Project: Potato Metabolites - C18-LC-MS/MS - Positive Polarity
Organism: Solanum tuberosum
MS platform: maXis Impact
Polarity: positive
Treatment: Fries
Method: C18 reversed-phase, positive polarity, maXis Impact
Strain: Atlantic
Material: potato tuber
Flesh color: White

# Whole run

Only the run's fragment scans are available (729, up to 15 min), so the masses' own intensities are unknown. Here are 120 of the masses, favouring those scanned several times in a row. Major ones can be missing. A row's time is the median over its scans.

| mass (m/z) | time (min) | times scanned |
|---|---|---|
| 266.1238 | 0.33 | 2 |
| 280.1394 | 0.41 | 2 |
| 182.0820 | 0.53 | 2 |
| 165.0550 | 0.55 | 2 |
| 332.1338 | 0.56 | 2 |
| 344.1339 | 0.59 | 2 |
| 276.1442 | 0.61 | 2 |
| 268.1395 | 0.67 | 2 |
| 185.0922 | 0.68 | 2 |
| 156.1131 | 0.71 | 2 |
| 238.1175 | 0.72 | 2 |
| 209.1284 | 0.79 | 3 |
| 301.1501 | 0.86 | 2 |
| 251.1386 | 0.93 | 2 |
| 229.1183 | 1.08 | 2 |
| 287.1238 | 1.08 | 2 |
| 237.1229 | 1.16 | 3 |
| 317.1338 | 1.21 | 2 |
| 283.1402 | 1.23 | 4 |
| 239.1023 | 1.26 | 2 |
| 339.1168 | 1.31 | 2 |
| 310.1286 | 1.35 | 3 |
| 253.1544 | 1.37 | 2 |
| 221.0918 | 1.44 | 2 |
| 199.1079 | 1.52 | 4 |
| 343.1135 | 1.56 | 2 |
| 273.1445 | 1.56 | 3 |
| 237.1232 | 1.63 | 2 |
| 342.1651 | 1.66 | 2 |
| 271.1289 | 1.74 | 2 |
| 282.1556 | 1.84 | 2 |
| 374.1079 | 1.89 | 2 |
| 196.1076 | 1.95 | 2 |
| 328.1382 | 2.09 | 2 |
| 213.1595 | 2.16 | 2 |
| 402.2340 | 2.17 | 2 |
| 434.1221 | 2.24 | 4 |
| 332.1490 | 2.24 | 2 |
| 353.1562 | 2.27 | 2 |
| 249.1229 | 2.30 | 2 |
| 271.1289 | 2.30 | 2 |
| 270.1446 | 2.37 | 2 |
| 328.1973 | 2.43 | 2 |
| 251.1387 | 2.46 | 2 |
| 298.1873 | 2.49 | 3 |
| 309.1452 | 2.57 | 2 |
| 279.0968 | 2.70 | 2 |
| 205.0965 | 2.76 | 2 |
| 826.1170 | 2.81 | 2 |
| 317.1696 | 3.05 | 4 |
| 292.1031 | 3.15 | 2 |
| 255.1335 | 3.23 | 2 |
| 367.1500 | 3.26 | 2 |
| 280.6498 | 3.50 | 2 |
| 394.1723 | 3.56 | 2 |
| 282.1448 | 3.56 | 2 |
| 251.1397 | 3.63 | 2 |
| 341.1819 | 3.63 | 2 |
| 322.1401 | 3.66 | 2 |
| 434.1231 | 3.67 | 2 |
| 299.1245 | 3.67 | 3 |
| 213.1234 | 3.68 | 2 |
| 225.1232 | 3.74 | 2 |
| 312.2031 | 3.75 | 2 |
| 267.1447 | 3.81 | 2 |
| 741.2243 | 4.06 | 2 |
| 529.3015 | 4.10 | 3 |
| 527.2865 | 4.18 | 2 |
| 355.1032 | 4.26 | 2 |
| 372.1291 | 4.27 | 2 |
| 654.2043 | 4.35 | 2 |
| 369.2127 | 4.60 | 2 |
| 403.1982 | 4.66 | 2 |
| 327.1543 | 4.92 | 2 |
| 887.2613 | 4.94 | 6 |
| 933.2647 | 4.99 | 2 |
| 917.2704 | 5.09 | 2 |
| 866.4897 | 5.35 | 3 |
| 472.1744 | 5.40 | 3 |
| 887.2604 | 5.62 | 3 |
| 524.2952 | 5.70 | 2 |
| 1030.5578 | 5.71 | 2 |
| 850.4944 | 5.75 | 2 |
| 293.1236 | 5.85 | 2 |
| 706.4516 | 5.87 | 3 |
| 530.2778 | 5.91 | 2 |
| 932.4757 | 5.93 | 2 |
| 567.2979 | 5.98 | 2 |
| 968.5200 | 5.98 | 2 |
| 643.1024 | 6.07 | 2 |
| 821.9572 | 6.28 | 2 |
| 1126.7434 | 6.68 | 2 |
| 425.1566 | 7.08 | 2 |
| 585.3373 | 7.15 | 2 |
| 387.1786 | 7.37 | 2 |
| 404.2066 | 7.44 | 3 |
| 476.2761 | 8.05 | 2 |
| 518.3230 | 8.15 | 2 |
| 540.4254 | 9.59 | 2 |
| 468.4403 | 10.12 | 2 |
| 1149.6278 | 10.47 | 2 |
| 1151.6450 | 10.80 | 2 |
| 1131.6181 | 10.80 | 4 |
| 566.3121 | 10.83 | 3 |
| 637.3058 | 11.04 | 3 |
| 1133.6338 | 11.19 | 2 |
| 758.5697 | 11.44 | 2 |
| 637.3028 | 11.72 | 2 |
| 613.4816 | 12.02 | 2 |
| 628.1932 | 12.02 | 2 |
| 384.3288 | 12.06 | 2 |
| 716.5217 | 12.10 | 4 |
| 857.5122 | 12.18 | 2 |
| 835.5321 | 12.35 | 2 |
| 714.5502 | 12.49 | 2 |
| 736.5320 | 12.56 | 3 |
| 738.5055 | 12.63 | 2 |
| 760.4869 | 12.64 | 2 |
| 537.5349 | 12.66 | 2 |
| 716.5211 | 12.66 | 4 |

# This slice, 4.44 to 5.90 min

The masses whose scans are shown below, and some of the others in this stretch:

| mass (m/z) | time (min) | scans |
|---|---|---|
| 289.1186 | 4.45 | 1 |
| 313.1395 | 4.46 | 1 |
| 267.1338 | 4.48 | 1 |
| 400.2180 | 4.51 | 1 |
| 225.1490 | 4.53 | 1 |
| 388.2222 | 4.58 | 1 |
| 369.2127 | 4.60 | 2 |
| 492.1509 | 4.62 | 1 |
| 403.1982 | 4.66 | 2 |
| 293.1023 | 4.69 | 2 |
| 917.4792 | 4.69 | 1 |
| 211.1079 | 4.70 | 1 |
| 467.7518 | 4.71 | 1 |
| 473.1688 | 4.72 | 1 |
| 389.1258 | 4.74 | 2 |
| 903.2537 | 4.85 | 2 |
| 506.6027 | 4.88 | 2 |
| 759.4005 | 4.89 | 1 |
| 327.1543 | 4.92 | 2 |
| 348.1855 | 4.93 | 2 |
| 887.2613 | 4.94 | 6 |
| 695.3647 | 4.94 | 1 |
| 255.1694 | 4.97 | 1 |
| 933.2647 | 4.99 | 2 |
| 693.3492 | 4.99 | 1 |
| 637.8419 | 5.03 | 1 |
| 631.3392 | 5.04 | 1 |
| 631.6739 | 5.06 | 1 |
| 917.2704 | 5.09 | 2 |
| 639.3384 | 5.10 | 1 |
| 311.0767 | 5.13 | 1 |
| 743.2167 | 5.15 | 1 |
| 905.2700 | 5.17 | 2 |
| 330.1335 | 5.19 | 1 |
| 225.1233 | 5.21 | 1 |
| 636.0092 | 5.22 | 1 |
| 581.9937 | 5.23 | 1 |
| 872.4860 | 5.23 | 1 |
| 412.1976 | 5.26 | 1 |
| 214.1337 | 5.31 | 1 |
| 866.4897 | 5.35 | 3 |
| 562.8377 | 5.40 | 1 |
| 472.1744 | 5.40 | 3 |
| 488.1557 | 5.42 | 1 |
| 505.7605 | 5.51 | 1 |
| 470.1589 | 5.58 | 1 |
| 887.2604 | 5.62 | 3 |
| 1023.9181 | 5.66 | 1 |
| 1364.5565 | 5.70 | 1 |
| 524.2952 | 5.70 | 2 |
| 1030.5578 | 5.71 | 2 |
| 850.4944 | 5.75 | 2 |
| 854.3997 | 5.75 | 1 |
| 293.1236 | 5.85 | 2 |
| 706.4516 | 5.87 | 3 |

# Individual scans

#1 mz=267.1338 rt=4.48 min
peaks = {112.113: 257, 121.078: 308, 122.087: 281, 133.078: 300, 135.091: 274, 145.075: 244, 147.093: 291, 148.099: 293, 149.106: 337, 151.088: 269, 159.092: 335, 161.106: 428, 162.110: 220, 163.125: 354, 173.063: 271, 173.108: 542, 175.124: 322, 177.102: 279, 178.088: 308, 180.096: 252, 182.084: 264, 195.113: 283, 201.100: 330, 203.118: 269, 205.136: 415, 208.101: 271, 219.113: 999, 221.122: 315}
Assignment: Ion C13H19N2O4+, likely [M+H]+ of C13H18N2O4; structure open. A better scan would help confirm this. Confidence 0.77.
Annotated peaks:
112.113: C7H14N+
135.091: C8H11N2+
145.075: C9H9N2+
148.099: C9H12N2+•
149.106: C9H13N2+
159.092: C10H11N2+
161.106: C10H13N2+
173.108: C11H13N2+ loss of C2H6O4
175.124: C11H15N2+ loss of C2H4O4
177.102: C10H13N2O+ loss of C3H6O3
182.084: C12H10N2+•
195.113: C10H15N2O2+ loss of C3H4O2
203.118: C12H15N2O+ loss of CH2O2 + H2O
219.113: C12H15N2O2+ loss of CH4O2

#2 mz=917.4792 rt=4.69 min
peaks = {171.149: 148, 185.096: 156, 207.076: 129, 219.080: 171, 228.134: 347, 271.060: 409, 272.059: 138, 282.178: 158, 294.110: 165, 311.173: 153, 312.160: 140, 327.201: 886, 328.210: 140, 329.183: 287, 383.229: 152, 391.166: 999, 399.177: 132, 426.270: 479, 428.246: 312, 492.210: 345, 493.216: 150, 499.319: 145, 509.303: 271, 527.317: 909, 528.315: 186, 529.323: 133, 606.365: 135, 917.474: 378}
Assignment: Ion C39H69N10O13S+, likely [M+H]+ of C39H68N10O13S; structure open. A better scan would help confirm this. Confidence 0.72.
Candidates for C39H68N10O13S [M+H]+, with the chance of each:
11% CSCCC(NC(=O)C(CO)NC(=O)C1CCCN1C(=O)C(NC(=O)C(NC(=O)C(CCC(N)=O)NC(=O)C(NC(=O)C(N)C(C)C)C(C)C)C(C)C)C(C)O)C(=O)NCC(=O)O (in silico)
89% something else
Annotated peaks:
171.149: C9H19N2O+
185.096: C13H13O+
917.474: C39H69N10O13S+ precursor

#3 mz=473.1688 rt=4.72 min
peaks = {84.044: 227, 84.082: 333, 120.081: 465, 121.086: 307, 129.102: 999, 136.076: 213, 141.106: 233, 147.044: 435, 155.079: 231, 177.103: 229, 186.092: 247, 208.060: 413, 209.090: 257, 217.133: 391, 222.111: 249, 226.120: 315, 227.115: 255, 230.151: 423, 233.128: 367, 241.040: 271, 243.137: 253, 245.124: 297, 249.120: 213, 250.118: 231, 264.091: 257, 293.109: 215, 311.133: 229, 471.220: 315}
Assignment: Fragments with one fitting formula: 121.086 C5H13O3+, 120.081 C8H10N+, 84.082 C5H10N+, 84.044 C4H6NO+.

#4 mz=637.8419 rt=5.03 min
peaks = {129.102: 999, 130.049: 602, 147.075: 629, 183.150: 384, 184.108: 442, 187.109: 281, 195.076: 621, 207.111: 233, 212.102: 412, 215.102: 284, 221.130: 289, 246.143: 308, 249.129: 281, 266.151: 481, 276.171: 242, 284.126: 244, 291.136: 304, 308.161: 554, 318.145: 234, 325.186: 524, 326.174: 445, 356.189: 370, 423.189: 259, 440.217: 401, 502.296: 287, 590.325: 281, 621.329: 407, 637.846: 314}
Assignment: Fragments with one fitting formula: 147.075 C5H11N2O3+.

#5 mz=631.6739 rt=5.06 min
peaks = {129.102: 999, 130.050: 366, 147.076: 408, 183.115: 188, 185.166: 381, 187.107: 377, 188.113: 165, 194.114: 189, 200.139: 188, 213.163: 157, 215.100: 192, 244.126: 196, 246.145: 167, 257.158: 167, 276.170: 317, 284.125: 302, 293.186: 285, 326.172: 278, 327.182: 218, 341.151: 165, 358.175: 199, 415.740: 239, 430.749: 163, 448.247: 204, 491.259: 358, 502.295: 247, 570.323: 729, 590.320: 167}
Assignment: Fragments with one fitting formula: 147.076 C5H11N2O3+, 130.050 C5H8NO3+.

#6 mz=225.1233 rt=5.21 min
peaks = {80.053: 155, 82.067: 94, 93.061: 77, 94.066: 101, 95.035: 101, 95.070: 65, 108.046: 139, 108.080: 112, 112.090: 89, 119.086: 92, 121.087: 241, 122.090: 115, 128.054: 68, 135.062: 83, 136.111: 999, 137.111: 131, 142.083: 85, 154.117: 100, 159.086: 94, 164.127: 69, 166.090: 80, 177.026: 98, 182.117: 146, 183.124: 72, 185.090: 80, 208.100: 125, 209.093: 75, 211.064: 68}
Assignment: Ion C11H17N2O3+, likely [M+H]+ of C11H16N2O3; structure open. Confidence 0.85.
Candidates for C11H16N2O3 [M+H]+, with the chance of each:
34% Butalbital, C=CCC1(CC(C)C)C(=O)NC(=O)NC1=O
9% Talbutal, C=CCC1(C(C)CC)C(=O)NC(=O)NC1=O
5% Vinbarbital, CCC=C(C)C1(CC)C(=O)NC(=O)NC1=O
52% something else
Annotated peaks:
94.066: C6H8N+
108.080: C7H10N+
119.086: C9H11+
121.087: C8H11N+•
136.111: C9H14N+ loss of C2H3NO3
182.117: C10H16NO2+ loss of HNCO
209.093: C10H13N2O3+ loss of CH4

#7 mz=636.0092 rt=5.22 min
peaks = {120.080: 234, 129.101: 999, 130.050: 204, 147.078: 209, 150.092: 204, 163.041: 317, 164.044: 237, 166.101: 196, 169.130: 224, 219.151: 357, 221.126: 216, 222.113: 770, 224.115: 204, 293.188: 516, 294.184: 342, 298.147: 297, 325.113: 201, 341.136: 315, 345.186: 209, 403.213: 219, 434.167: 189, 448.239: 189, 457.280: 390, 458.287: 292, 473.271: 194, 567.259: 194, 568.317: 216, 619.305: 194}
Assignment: Fragments with one fitting formula: 150.092 C9H12NO+, 130.050 C5H8NO3+.

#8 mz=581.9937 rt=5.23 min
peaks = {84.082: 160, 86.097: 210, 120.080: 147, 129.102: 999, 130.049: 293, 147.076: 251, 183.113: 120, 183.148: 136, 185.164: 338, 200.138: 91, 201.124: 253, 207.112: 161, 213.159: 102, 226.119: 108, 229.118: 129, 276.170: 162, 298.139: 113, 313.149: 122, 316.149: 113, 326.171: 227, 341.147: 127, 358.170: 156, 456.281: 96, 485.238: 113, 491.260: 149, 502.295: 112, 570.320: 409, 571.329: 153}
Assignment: Fragments with one fitting formula: 130.049 C5H8NO3+, 86.097 C5H12N+, 84.082 C5H10N+.

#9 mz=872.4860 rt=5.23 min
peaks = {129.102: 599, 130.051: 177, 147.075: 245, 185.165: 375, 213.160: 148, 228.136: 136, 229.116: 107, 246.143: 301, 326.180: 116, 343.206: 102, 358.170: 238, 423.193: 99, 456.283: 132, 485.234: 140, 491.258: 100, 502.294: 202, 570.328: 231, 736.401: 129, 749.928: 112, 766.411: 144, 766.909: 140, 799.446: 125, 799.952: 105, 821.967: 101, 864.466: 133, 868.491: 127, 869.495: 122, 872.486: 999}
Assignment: Fragments with one fitting formula: 147.075 C5H11N2O3+.

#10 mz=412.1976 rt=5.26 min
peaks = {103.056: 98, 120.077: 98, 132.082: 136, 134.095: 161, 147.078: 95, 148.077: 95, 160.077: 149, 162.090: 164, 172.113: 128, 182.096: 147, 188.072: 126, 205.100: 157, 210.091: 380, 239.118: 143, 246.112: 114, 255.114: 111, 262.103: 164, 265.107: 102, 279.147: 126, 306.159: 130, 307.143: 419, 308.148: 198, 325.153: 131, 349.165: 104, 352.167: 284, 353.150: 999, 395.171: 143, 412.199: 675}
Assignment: Ion C21H26N5O4+, likely [M+H]+ of C21H25N5O4; structure open. Confidence 0.78. Likely class: Carboxylic acids and derivatives.
Annotated peaks:
120.077: C3H10N3O2+
134.095: C9H12N+
148.077: C9H10NO+
162.090: C10H12NO+
172.113: C12H14N+
182.096: C13H12N+
205.100: C16H13+
210.091: C14H12NO+
239.118: C15H15N2O+
246.112: C14H16NO3+
255.114: C15H15N2O2+
265.107: C15H13N4O+
306.159: C19H20N3O+
307.143: C19H19N2O2+
349.165: C20H21N4O2+ loss of CH5NO2
352.167: C20H22N3O3+ loss of CH4N2O
353.150: C20H21N2O4+ loss of CH5N3
395.171: C21H23N4O4+ loss of NH3
412.199: C21H26N5O4+ precursor

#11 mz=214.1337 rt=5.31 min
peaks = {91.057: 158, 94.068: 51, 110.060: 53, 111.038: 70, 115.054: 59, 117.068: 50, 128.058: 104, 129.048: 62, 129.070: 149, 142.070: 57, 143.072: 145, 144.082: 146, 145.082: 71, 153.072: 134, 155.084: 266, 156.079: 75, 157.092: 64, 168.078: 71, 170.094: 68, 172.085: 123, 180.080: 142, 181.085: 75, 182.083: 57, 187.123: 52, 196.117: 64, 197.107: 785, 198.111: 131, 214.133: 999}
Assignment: Best ion formula, uncertain: C13H16N3+. A better scan would help confirm this.

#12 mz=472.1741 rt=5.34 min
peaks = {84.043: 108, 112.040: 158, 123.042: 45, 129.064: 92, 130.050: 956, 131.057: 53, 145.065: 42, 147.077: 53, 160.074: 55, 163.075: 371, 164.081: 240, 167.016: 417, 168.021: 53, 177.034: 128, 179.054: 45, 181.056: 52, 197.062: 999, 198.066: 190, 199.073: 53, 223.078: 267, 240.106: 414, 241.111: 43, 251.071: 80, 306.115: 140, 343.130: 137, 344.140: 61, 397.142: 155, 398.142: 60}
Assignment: Tentatively CC(C)(C)c1cc(O)c(SCC(NC(=O)CCC(N)C(=O)O)C(=O)NCC(=O)O)cc1O or a related isomer (C20H29N3O8S, [M+H]+). Confidence 0.51. Likely class: Carboxylic acids and derivatives.
Candidates for C20H29N3O8S [M+H]+, with the chance of each:
12% CC(C)(C)c1cc(O)c(SCC(NC(=O)CCC(N)C(=O)O)C(=O)NCC(=O)O)cc1O
88% something else
Annotated peaks:
84.043: C4H6NO+
112.040: C5H6NO2+
130.050: C5H8NO3+
145.065: C10H9O+
147.077: C5H11N2O3+
160.074: C10H10NO+
163.075: C10H11O2+
164.081: C8H10N3O+
167.016: C8H7O2S+
197.062: C10H13O2S+
223.078: C12H15O2S+
306.115: C16H20NO3S+
343.130: C15H23N2O5S+
397.142: C18H25N2O6S+ loss of C2H5NO2

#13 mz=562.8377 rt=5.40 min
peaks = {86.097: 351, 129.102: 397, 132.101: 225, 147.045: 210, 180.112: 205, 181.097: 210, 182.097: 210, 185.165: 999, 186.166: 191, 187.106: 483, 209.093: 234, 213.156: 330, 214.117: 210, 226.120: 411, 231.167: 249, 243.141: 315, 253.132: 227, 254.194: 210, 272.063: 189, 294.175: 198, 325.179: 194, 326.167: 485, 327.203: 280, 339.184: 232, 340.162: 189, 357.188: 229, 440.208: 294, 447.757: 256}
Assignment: Fragments with one fitting formula: 86.097 C5H12N+.

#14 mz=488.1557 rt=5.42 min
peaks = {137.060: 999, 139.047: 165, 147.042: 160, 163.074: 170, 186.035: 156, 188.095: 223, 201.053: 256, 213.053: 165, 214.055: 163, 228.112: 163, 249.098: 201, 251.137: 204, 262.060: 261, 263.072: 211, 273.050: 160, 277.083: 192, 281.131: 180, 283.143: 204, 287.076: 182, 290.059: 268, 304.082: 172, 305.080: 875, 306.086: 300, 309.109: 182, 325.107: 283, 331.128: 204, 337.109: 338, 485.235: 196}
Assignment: Ion C24H26NO10+, likely [M+H]+ of C24H25NO10; structure open. Confidence 0.76.
Annotated peaks:
137.060: C8H9O2+
201.053: C12H9O3+
213.053: C13H9O3+
214.055: C5H12NO8+
249.098: C10H17O7+
262.060: C17H10O3+•
273.050: C10H11NO8+•
281.131: C22H17+
283.143: C14H21NO5+•
287.076: C12H15O8+
290.059: C18H10O4+•
304.082: C15H14NO6+
305.080: C19H13O4+
325.107: C19H17O5+
331.128: C14H21NO8+•

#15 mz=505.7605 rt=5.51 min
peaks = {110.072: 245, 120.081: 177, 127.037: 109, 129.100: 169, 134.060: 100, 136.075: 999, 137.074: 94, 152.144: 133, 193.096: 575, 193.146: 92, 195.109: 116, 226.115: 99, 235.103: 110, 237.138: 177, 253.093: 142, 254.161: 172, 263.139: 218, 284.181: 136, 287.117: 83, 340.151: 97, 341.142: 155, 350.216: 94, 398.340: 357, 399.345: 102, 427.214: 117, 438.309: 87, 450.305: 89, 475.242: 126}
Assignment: Fragments with one fitting formula: 152.144 C10H18N+, 120.081 C8H10N+.

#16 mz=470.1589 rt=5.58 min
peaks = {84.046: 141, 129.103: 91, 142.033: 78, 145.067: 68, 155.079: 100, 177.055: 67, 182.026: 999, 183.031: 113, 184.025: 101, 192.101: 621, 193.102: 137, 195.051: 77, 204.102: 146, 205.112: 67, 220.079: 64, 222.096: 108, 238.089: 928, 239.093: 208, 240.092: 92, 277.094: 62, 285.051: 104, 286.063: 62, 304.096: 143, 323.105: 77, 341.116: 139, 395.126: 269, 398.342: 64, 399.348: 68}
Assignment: Ion C20H28N3O8S+, likely [M+H]+ of C20H27N3O8S; structure open. Confidence 0.76. Likely class: Carboxylic acids and derivatives.
Annotated peaks:
84.046: C4H6NO+
129.103: C6H13N2O+
142.033: C6H8NOS+
177.055: C10H9O3+
182.026: C8H8NO2S+
184.025: C7H6NO5+
192.101: C11H14NO2+
195.051: C6H11O7+
204.102: C12H14NO2+
220.079: C12H14NOS+
238.089: C12H16NO2S+
323.105: C15H19N2O4S+
341.116: C15H21N2O5S+
395.126: C18H23N2O6S+ loss of C2H5NO2

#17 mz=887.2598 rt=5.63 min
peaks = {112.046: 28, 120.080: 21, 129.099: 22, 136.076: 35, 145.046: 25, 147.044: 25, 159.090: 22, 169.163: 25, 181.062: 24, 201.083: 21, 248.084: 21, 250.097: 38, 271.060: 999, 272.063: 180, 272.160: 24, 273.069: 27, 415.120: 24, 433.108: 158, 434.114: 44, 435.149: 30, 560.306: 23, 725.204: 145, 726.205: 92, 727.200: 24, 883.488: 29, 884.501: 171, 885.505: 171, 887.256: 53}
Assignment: Ion C42H47O21+, likely [M]+ of C42H47O21; structure open. Confidence 0.87.
Candidates for C42H47O21 [M]+, with the chance of each:
46% Pelargonidin 3-(4'''-p-coumarylrutinoside)-5-glucoside, CC1OC(OCC2OC(Oc3cc4c(OC5OC(CO)C(O)C(O)C5O)cc(O)cc4[o+]c3-c3ccc(O)cc3)C(O)C(O)C2O)C(O)C(O)C1OC(=O)C=Cc1ccc(O)cc1
54% something else
Annotated peaks:
271.060: C15H11O5+
433.108: C28H17O5+
725.204: C36H37O16+
887.256: C42H47O21+ precursor

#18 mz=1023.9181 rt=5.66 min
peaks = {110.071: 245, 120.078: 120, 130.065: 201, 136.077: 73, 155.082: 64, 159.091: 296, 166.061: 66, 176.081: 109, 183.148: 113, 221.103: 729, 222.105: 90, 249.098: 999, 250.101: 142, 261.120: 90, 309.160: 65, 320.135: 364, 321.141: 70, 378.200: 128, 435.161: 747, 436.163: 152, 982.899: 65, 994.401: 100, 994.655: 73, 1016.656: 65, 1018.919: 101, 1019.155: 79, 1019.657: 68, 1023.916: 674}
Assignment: Fragments with one fitting formula: 159.091 C10H11N2+, 136.077 C8H10NO+, 130.065 C9H8N+.

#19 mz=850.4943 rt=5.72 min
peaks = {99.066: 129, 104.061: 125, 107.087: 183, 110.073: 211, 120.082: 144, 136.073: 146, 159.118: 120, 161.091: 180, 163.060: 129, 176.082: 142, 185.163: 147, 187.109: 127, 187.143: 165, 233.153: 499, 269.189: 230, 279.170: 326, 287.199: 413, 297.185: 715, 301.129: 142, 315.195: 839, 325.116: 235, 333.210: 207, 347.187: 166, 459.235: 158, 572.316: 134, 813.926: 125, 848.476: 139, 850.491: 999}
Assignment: Best ion formula, uncertain: C45H72NO14+. Confidence 0.60.
Annotated peaks:
104.061: C8H8+•
159.118: C12H15+
163.060: C6H11O5+
176.082: C11H12O2+•
233.153: C15H21O2+
269.189: C19H25O+
287.199: C19H27O2+
297.185: C20H25O2+
301.129: C14H21O7+
315.195: C20H27O3+
325.116: C15H19NO7+•
333.210: C23H27NO+•
572.316: C29H48O11+•
850.491: C45H72NO14+ precursor

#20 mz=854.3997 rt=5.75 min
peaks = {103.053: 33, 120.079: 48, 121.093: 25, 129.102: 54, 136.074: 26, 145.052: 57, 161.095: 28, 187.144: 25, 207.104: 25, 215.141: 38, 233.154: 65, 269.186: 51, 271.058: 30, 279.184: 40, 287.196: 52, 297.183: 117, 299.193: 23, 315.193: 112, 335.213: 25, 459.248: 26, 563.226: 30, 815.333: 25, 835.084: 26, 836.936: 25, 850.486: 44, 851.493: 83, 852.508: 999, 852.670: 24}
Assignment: Best ion formula, uncertain: C38H64NO20+. A better scan would help confirm this. Some main peaks are unassigned, so the spectrum may be mixed.

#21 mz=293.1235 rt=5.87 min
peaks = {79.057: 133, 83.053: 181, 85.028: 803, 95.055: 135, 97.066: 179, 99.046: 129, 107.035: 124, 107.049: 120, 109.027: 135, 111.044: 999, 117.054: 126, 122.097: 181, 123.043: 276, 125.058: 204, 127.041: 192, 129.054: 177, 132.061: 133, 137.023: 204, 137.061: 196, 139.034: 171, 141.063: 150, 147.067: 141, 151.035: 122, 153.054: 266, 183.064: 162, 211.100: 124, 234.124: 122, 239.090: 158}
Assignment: Best ion formula, uncertain: C12H21O8+. Confidence 0.80.
Annotated peaks:
85.028: C4H5O2+
107.049: C7H7O+
109.027: C6H5O2+
111.044: C6H7O2+
117.054: C5H9O3+
123.043: C7H7O2+
129.054: C6H9O3+
137.023: C7H5O3+
137.061: C8H9O2+
153.054: C8H9O3+
183.064: C9H11O4+
239.090: C12H15O5+ loss of 3 H2O

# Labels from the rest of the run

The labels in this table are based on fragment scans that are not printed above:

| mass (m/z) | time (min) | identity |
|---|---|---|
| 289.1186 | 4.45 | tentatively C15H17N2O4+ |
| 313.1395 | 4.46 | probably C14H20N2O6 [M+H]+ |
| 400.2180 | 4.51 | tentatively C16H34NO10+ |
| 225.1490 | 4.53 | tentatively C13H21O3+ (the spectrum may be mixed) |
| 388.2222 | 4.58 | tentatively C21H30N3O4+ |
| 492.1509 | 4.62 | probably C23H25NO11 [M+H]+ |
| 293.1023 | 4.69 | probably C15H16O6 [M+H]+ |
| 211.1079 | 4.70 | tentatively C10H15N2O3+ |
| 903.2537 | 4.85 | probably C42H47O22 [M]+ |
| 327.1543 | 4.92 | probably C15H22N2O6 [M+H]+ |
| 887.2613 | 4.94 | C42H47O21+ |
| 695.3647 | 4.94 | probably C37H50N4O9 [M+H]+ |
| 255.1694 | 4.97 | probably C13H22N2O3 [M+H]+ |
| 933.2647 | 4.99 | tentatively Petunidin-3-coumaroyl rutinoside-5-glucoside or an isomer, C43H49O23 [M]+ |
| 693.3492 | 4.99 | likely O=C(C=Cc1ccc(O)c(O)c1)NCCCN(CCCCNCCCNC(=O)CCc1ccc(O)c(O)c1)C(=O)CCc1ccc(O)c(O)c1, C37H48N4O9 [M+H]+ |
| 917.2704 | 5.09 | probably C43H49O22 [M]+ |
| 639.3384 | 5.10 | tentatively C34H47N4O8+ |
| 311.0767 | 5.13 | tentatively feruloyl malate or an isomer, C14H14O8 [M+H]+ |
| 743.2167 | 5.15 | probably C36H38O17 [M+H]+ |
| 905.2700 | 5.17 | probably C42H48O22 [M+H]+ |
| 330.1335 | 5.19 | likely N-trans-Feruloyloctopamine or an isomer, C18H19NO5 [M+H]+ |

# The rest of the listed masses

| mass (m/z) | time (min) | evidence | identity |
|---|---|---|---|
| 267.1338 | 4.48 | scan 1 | probably C13H18N2O4 [M+H]+ |
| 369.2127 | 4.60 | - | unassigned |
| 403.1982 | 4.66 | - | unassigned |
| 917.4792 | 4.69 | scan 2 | probably C39H68N10O13S [M+H]+ |
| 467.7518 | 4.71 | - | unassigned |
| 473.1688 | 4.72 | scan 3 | unassigned |
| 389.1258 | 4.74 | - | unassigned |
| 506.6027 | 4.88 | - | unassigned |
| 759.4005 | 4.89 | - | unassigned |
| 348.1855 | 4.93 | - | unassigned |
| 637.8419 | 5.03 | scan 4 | unassigned |
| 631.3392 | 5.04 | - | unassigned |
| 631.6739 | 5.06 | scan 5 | unassigned |
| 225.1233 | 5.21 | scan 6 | probably C11H16N2O3 [M+H]+ |
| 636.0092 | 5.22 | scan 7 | unassigned |
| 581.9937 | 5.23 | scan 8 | unassigned |
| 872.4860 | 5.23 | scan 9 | unassigned |
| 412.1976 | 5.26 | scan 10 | probably C21H25N5O4 [M+H]+ |
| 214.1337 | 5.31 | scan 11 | tentatively C13H16N3+ |
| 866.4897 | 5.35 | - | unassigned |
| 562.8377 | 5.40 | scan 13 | unassigned |
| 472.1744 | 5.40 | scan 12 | tentatively CC(C)(C)c1cc(O)c(SCC(NC(=O)CCC(N)C(=O)O)C(=O)NCC(=O)O)cc1O or an isomer, C20H29N3O8S [M+H]+ |
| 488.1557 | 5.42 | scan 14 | probably C24H25NO10 [M+H]+ |
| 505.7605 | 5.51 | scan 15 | unassigned |
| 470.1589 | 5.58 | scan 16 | probably C20H27N3O8S [M+H]+ |
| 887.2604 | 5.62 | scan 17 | probably C42H47O21 [M]+ |
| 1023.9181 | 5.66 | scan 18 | unassigned |
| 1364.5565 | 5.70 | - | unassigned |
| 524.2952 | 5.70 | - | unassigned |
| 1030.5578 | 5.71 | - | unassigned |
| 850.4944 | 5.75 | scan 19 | tentatively C45H72NO14+ |
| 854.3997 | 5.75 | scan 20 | tentatively C38H64NO20+ (the spectrum may be mixed) |
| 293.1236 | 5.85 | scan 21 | tentatively C12H21O8+ |
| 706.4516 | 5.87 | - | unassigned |